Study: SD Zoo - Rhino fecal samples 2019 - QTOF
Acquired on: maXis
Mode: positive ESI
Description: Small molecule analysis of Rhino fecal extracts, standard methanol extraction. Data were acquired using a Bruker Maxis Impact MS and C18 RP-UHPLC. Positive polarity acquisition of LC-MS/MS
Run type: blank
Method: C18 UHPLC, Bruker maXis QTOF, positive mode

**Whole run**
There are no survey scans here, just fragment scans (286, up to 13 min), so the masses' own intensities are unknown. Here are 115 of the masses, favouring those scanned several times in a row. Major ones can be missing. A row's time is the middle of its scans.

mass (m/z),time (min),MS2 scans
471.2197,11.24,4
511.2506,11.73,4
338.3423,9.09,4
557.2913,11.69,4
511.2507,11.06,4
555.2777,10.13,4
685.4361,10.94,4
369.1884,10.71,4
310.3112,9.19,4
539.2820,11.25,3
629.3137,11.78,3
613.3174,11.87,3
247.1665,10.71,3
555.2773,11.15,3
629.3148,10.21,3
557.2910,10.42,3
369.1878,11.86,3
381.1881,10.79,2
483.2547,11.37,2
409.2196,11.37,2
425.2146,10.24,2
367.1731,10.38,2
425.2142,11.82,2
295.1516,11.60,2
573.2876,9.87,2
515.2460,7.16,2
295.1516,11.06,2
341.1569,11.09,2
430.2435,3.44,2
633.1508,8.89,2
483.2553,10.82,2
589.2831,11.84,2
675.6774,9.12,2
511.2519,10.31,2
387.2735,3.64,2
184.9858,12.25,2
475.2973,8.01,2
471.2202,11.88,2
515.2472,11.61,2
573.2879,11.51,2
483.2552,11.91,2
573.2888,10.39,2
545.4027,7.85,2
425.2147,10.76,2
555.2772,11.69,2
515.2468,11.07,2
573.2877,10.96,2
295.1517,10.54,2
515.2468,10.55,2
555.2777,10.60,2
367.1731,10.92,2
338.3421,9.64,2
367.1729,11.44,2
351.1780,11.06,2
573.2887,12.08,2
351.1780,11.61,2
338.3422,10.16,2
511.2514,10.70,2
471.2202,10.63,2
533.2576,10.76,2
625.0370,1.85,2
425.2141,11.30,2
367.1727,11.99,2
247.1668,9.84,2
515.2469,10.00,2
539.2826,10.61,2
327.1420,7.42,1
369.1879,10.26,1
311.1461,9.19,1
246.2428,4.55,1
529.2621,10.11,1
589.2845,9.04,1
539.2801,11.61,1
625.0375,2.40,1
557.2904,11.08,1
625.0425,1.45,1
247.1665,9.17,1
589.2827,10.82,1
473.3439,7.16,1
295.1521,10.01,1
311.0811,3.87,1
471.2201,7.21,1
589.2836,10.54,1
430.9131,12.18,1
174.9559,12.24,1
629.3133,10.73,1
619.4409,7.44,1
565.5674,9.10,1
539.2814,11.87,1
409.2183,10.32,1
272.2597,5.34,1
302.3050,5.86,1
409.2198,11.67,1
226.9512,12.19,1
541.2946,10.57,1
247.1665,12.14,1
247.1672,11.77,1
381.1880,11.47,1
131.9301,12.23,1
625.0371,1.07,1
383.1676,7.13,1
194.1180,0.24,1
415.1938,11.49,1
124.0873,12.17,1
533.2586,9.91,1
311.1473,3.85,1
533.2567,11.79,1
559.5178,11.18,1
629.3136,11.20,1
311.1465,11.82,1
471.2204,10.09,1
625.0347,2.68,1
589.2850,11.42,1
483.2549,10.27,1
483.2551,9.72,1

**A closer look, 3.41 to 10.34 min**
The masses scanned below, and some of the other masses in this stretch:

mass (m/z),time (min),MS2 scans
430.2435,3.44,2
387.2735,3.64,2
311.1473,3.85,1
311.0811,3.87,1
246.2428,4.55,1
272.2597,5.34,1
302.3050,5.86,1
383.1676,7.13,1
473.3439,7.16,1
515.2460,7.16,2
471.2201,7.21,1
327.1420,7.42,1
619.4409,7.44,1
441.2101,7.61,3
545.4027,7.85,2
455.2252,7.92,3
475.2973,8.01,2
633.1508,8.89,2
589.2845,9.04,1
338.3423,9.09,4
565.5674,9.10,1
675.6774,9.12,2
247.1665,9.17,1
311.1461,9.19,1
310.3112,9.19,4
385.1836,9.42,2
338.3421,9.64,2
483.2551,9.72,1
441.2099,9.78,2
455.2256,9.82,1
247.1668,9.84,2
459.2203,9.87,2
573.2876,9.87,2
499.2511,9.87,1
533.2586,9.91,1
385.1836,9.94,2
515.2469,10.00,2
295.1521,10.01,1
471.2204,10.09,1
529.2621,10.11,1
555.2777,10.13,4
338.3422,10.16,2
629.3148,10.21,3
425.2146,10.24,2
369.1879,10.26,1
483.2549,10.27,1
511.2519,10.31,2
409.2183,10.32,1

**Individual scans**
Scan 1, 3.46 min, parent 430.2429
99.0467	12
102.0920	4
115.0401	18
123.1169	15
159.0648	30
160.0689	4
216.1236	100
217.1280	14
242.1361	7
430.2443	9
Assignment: Likely COC(=O)CCC(=O)OCCN1C(C)(C)CC(OC(=O)CCC(=O)OC)CC1(C)C (C21H35NO8, [M+H]+). Estimated probability 0.78.
Structure candidates for C21H35NO8 [M+H]+, most likely first:
0.78 COC(=O)CCC(=O)OCCN1C(C)(C)CC(OC(=O)CCC(=O)OC)CC1(C)C
0.22 not listed
Peak formulas, by exact mass:
430.2443 C21H36NO8+ precursor
216.1236 C10H18NO4+
159.0648 C7H11O4+ (piece *CCOC(=O)CCC(=O)OC)
123.1169 C9H15+
115.0401 C5H7O3+ (piece *C(=O)CCC(=O)OC)

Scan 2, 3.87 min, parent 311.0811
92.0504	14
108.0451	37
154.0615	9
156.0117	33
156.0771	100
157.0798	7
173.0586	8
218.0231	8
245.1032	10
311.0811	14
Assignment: Likely Sulfadimethoxine, COc1cc(NS(=O)(=O)c2ccc(N)cc2)nc(OC)n1 (C12H14N4O4S, [M+H]+). Estimated probability 0.79. Likely class: Benzene and substituted derivatives.
Structure candidates for C12H14N4O4S [M+H]+, most likely first:
0.79 Sulfadimethoxine, COc1cc(NS(=O)(=O)c2ccc(N)cc2)nc(OC)n1
0.09 sulphamoprine, COc1cc(OC)nc(NS(=O)(=O)c2ccc(N)cc2)n1
0.05 Sulfadoxine, COc1ncnc(NS(=O)(=O)c2ccc(N)cc2)c1OC
0.07 not listed
Peak formulas, by exact mass:
311.0811 C12H15N4O4S+ precursor
245.1032 C12H13N4O2+
218.0231 C6H8N3O4S+ (piece *S(=O)(=O)Nc1cc(OC)nc(OC)n1)
156.0771 C6H10N3O2+ (piece *Nc1cc(OC)nc(OC)n1)
156.0117 C6H6NO2S+ (piece *S(=O)(=O)c1ccc(N)cc1)
154.0615 C6H8N3O2+ (piece *Nc1cc(OC)nc(OC)n1)
108.0451 C6H6NO+
92.0504 C6H6N+ (piece *c1ccc(N)cc1)

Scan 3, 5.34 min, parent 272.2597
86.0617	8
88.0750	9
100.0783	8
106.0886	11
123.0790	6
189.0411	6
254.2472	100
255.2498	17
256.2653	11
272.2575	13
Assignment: C16H34NO2+; most likely C16H33NO2 as [M+H]+. No structure assigned. A better scan would help confirm this. Estimated probability 0.77.
Peak formulas, by exact mass:
272.2575 C16H34NO2+ precursor
254.2472 C16H32NO+
88.0750 C4H10NO+

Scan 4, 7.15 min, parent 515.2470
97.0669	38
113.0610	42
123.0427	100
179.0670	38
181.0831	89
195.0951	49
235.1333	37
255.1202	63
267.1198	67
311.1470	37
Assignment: C23H40NaO11+; most likely C23H40O11 as [M+Na]+. No structure assigned. A better scan would help confirm this. Estimated probability 0.70.
Peak formulas, by exact mass:
113.0610 C6H9O2+

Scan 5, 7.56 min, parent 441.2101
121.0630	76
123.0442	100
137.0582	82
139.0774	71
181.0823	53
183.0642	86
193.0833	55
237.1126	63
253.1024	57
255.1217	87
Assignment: C20H34NaO9+; most likely C20H34O9 as [M+Na]+. No structure assigned. A better scan would help confirm this. Estimated probability 0.81.

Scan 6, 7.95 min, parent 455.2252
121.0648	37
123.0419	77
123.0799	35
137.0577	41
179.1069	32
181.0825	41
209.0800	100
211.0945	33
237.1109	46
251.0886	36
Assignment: Best ion formula, uncertain: C21H36NaO9+. The call may need more than this one scan. Estimated probability 0.70.
Peak formulas, by exact mass:
251.0886 C11H16NaO5+
211.0945 C9H16NaO4+
179.1069 C11H15O2+
123.0799 C8H11O+

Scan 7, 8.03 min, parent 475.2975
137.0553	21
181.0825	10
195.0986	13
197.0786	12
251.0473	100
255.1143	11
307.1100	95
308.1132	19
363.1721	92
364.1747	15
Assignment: C28H44O4P+; most likely C28H43O4P as [M+H]+. No structure assigned. A better scan would help confirm this. Estimated probability 0.82.
Structure candidates for C28H43O4P [M+H]+, most likely first:
0.36 bis(2,4-ditert-butylphenyl) hydrogen phosphate, CC(C)(C)c1ccc(OP(=O)(O)Oc2ccc(C(C)(C)C)cc2C(C)(C)C)c(C(C)(C)C)c1
0.05 bis(2,6-ditert-butylphenyl) hydrogen phosphate, CC(C)(C)c1cccc(C(C)(C)C)c1OP(=O)(O)Oc1c(C(C)(C)C)cccc1C(C)(C)C
0.03 bis(4-tert-butylphenyl) 2-ethylhexyl phosphate, CCCCC(CC)COP(=O)(Oc1ccc(C(C)(C)C)cc1)Oc1ccc(C(C)(C)C)cc1
0.03 CC(C)(C)CC(C)(C)c1ccc(OP(=O)(O)Oc2ccc(C(C)(C)CC(C)(C)C)cc2)cc1
0.53 not listed
Peak formulas, by exact mass:
363.1721 C20H28O4P+
307.1100 C16H20O4P+

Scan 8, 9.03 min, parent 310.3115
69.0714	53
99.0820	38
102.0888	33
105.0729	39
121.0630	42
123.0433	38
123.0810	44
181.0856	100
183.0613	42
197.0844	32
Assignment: Best ion formula, uncertain: C20H40NO+. A better scan would help confirm this. Much of the strong signal is not assigned to this ion.

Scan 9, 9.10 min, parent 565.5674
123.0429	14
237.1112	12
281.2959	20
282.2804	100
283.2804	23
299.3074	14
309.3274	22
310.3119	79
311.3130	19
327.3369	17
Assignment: Best ion formula, uncertain: C36H73N2O2+. Estimated probability 0.59.
Structure candidates for C36H72N2O2 [M+H]+, most likely first:
0.22 N-[2-(hexadecanoylamino)ethyl]octadecanamide, CCCCCCCCCCCCCCCCCC(=O)NCCNC(=O)CCCCCCCCCCCCCCC
0.09 N-[4-(hexadecanoylamino)butyl]hexadecanamide, CCCCCCCCCCCCCCCC(=O)NCCCCNC(=O)CCCCCCCCCCCCCCC
0.69 not listed
Peak formulas, by exact mass:
327.3369 C20H43N2O+
310.3119 C20H40NO+
309.3274 C20H41N2+
299.3074 C18H39N2O+
282.2804 C18H36NO+
281.2959 C18H37N2+

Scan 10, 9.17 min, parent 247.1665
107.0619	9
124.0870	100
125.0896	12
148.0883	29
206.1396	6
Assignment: Best ion formula, uncertain: C12H19N6+. Estimated probability 0.74.
Peak formulas, by exact mass:
206.1396 C10H16N5+
148.0883 C8H10N3+
124.0870 C6H10N3+

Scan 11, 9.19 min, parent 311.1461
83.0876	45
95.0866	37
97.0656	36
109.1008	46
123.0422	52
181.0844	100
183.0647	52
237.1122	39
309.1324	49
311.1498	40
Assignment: Best ion formula, uncertain: C14H24NaO6+. A better scan would help confirm this. Estimated probability 0.81.
Peak formulas, by exact mass:
109.1008 C8H13+
97.0656 C6H9O+
95.0866 C7H11+

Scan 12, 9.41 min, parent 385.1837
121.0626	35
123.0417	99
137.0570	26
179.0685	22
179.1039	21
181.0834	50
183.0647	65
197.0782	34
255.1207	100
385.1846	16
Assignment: Best ion formula, uncertain: C17H30NaO8+. Estimated probability 0.60.
Peak formulas, by exact mass:
385.1846 C17H30NaO8+ precursor
179.1039 C9H16NaO2+

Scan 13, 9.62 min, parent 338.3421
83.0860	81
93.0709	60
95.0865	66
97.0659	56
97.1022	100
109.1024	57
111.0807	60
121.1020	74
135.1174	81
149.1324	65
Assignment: C22H44NO+; most likely C22H43NO as [M+H]+. No structure assigned. Estimated probability 0.96.
Peak formulas, by exact mass:
149.1324 C11H17+
135.1174 C10H15+
121.1020 C9H13+
111.0807 C7H11O+
109.1024 C8H13+
97.1022 C7H13+
97.0659 C6H9O+
95.0865 C7H11+
93.0709 C7H9+
83.0860 C6H11+

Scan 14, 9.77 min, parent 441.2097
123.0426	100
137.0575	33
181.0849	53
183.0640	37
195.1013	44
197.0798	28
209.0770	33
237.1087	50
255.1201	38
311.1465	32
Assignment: C20H34NaO9+; most likely C20H34O9 as [M+Na]+. No structure assigned. A better scan would help confirm this. Estimated probability 0.81.

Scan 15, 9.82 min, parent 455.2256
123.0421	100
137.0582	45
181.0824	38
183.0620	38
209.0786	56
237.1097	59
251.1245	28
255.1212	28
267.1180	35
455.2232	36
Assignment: Best ion formula, uncertain: C21H36NaO9+. A better scan would help confirm this. Estimated probability 0.73.
Peak formulas, by exact mass:
455.2232 C21H36NaO9+ precursor
251.1245 C12H20NaO4+

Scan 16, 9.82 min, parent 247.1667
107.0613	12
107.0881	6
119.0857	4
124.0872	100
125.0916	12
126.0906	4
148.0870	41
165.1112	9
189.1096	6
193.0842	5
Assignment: Best ion formula, uncertain: C12H19N6+. Estimated probability 0.74.
Peak formulas, by exact mass:
148.0870 C8H10N3+
124.0872 C6H10N3+
107.0613 C6H7N2+

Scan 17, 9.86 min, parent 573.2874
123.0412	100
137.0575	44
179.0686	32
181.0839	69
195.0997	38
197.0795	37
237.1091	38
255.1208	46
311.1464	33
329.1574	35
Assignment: Formula candidates: C26H46NaO12+, score 0.11. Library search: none.

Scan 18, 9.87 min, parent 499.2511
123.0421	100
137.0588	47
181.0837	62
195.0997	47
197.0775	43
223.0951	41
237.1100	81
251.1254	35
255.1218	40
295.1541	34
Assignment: Formula candidates: C23H40NaO10+, score 0.15. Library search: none.

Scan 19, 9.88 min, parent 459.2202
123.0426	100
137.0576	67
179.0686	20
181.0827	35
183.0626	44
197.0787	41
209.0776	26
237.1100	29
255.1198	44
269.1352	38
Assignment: Best ion formula, uncertain: C20H36NaO10+. Another ion of the same compound would help confirm this. Estimated probability 0.64.
Peak formulas, by exact mass:
269.1352 C12H22NaO5+

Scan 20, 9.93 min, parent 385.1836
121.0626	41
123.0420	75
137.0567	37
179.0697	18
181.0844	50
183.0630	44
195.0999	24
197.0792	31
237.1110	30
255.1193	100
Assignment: Best ion formula, uncertain: C17H30NaO8+. Estimated probability 0.60.

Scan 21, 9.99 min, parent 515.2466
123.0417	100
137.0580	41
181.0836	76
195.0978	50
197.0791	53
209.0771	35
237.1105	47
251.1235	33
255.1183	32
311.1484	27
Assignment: Best ion formula, uncertain: C23H40NaO11+. A better scan would help confirm this. Estimated probability 0.69.
Peak formulas, by exact mass:
251.1235 C12H20NaO4+

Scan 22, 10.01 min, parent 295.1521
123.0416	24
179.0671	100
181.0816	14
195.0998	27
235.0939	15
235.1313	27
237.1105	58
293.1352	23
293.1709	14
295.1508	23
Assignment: Best ion formula, uncertain: C14H24NaO5+. Estimated probability 0.80.
Structure candidates for C14H24O5 [M+Na]+, most likely first:
0.15 1,2-bis[(4S)-2,2-dimethyl-1,3-dioxolan-4-yl]but-3-en-2-ol, C=CC(O)(CC1COC(C)(C)O1)C1COC(C)(C)O1
0.85 not listed
Peak formulas, by exact mass:
235.0939 C11H16NaO4+

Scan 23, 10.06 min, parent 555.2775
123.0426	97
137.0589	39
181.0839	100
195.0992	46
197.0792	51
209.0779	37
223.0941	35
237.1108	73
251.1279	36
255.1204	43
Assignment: Formula candidates: C26H44NaO11+, score 0.12. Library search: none.

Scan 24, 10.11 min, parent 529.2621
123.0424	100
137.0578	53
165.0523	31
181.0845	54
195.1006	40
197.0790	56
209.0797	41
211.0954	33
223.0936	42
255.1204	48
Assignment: Formula candidates: C24H42NaO11+, score 0.10. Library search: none.

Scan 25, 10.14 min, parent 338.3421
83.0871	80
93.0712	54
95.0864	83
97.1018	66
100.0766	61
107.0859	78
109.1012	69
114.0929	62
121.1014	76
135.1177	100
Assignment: C22H44NO+; most likely C22H43NO as [M+H]+. No structure assigned. Estimated probability 0.95.
Peak formulas, by exact mass:
135.1177 C10H15+
121.1014 C9H13+
109.1012 C8H13+
107.0859 C8H11+
100.0766 C5H10NO+
97.1018 C7H13+
95.0864 C7H11+
93.0712 C7H9+

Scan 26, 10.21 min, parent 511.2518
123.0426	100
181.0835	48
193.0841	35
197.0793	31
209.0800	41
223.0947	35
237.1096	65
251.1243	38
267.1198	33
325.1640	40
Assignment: Formula candidates: C24H40NaO10+, score 0.13. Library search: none.

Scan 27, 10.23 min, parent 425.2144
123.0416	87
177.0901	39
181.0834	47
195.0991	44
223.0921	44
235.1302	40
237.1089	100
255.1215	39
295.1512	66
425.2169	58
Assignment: C20H34NaO8+; most likely C20H34O8 as [M+Na]+. No structure assigned. Estimated probability 0.89.

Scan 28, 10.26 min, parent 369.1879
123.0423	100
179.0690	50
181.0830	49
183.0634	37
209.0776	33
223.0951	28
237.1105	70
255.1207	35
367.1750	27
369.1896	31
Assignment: Best ion formula, uncertain: C17H30NaO7+. Another ion of the same compound would help confirm this. Estimated probability 0.57.

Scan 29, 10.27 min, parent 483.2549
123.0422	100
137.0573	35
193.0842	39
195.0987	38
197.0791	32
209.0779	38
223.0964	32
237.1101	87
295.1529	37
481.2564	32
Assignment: Best ion formula, uncertain: C23H40NaO9+. A better scan would help confirm this. Estimated probability 0.67.

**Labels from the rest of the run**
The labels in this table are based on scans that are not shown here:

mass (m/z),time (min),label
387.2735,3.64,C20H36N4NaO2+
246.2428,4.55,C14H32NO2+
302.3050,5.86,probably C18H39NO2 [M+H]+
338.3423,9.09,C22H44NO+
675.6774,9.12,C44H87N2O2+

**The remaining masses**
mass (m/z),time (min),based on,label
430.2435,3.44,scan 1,"likely COC(=O)CCC(=O)OCCN1C(C)(C)CC(OC(=O)CCC(=O)OC)CC1(C)C, C21H35NO8 [M+H]+, usually a lab contaminant"
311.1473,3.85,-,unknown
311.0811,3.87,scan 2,"likely Sulfadimethoxine, C12H14N4O4S [M+H]+, often an added standard"
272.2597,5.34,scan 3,probably C16H33NO2 [M+H]+
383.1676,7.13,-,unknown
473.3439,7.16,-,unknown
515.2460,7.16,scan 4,probably C23H40O11 [M+Na]+
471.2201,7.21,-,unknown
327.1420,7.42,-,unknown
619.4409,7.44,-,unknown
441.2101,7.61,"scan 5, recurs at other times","probably C20H34O9 [M+Na]+ (perhaps background, or a peak's tail)"
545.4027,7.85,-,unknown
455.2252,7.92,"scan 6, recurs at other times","tentatively C21H36NaO9+ (perhaps background, or a peak's tail)"
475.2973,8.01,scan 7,probably C28H43O4P [M+H]+
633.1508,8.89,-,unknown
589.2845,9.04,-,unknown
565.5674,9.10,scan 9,tentatively C36H73N2O2+
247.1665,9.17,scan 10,tentatively C12H19N6+
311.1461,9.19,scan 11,tentatively C14H24NaO6+
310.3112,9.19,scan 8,tentatively C20H40NO+ (the spectrum may be mixed)
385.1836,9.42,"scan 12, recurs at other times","tentatively C17H30NaO8+ (perhaps background, or a peak's tail)"
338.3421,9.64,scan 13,probably C22H43NO [M+H]+
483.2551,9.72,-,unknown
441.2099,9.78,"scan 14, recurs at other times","probably C20H34O9 [M+Na]+ (perhaps background, or a peak's tail)"
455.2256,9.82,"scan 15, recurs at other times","tentatively C21H36NaO9+ (perhaps background, or a peak's tail)"
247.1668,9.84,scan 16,tentatively C12H19N6+
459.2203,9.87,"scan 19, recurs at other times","tentatively C20H36NaO10+ (perhaps background, or a peak's tail)"
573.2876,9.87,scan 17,unknown
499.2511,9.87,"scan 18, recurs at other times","unknown (perhaps background, or a peak's tail)"
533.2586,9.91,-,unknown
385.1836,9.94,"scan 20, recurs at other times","tentatively C17H30NaO8+ (perhaps background, or a peak's tail)"
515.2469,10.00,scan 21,tentatively C23H40NaO11+
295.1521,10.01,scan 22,tentatively C14H24NaO5+
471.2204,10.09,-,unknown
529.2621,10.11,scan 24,unknown
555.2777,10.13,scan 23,unknown
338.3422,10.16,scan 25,probably C22H43NO [M+H]+
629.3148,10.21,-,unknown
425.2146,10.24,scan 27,probably C20H34O8 [M+Na]+
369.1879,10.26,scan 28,tentatively C17H30NaO7+
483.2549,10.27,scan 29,tentatively C23H40NaO9+
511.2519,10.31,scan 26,unknown
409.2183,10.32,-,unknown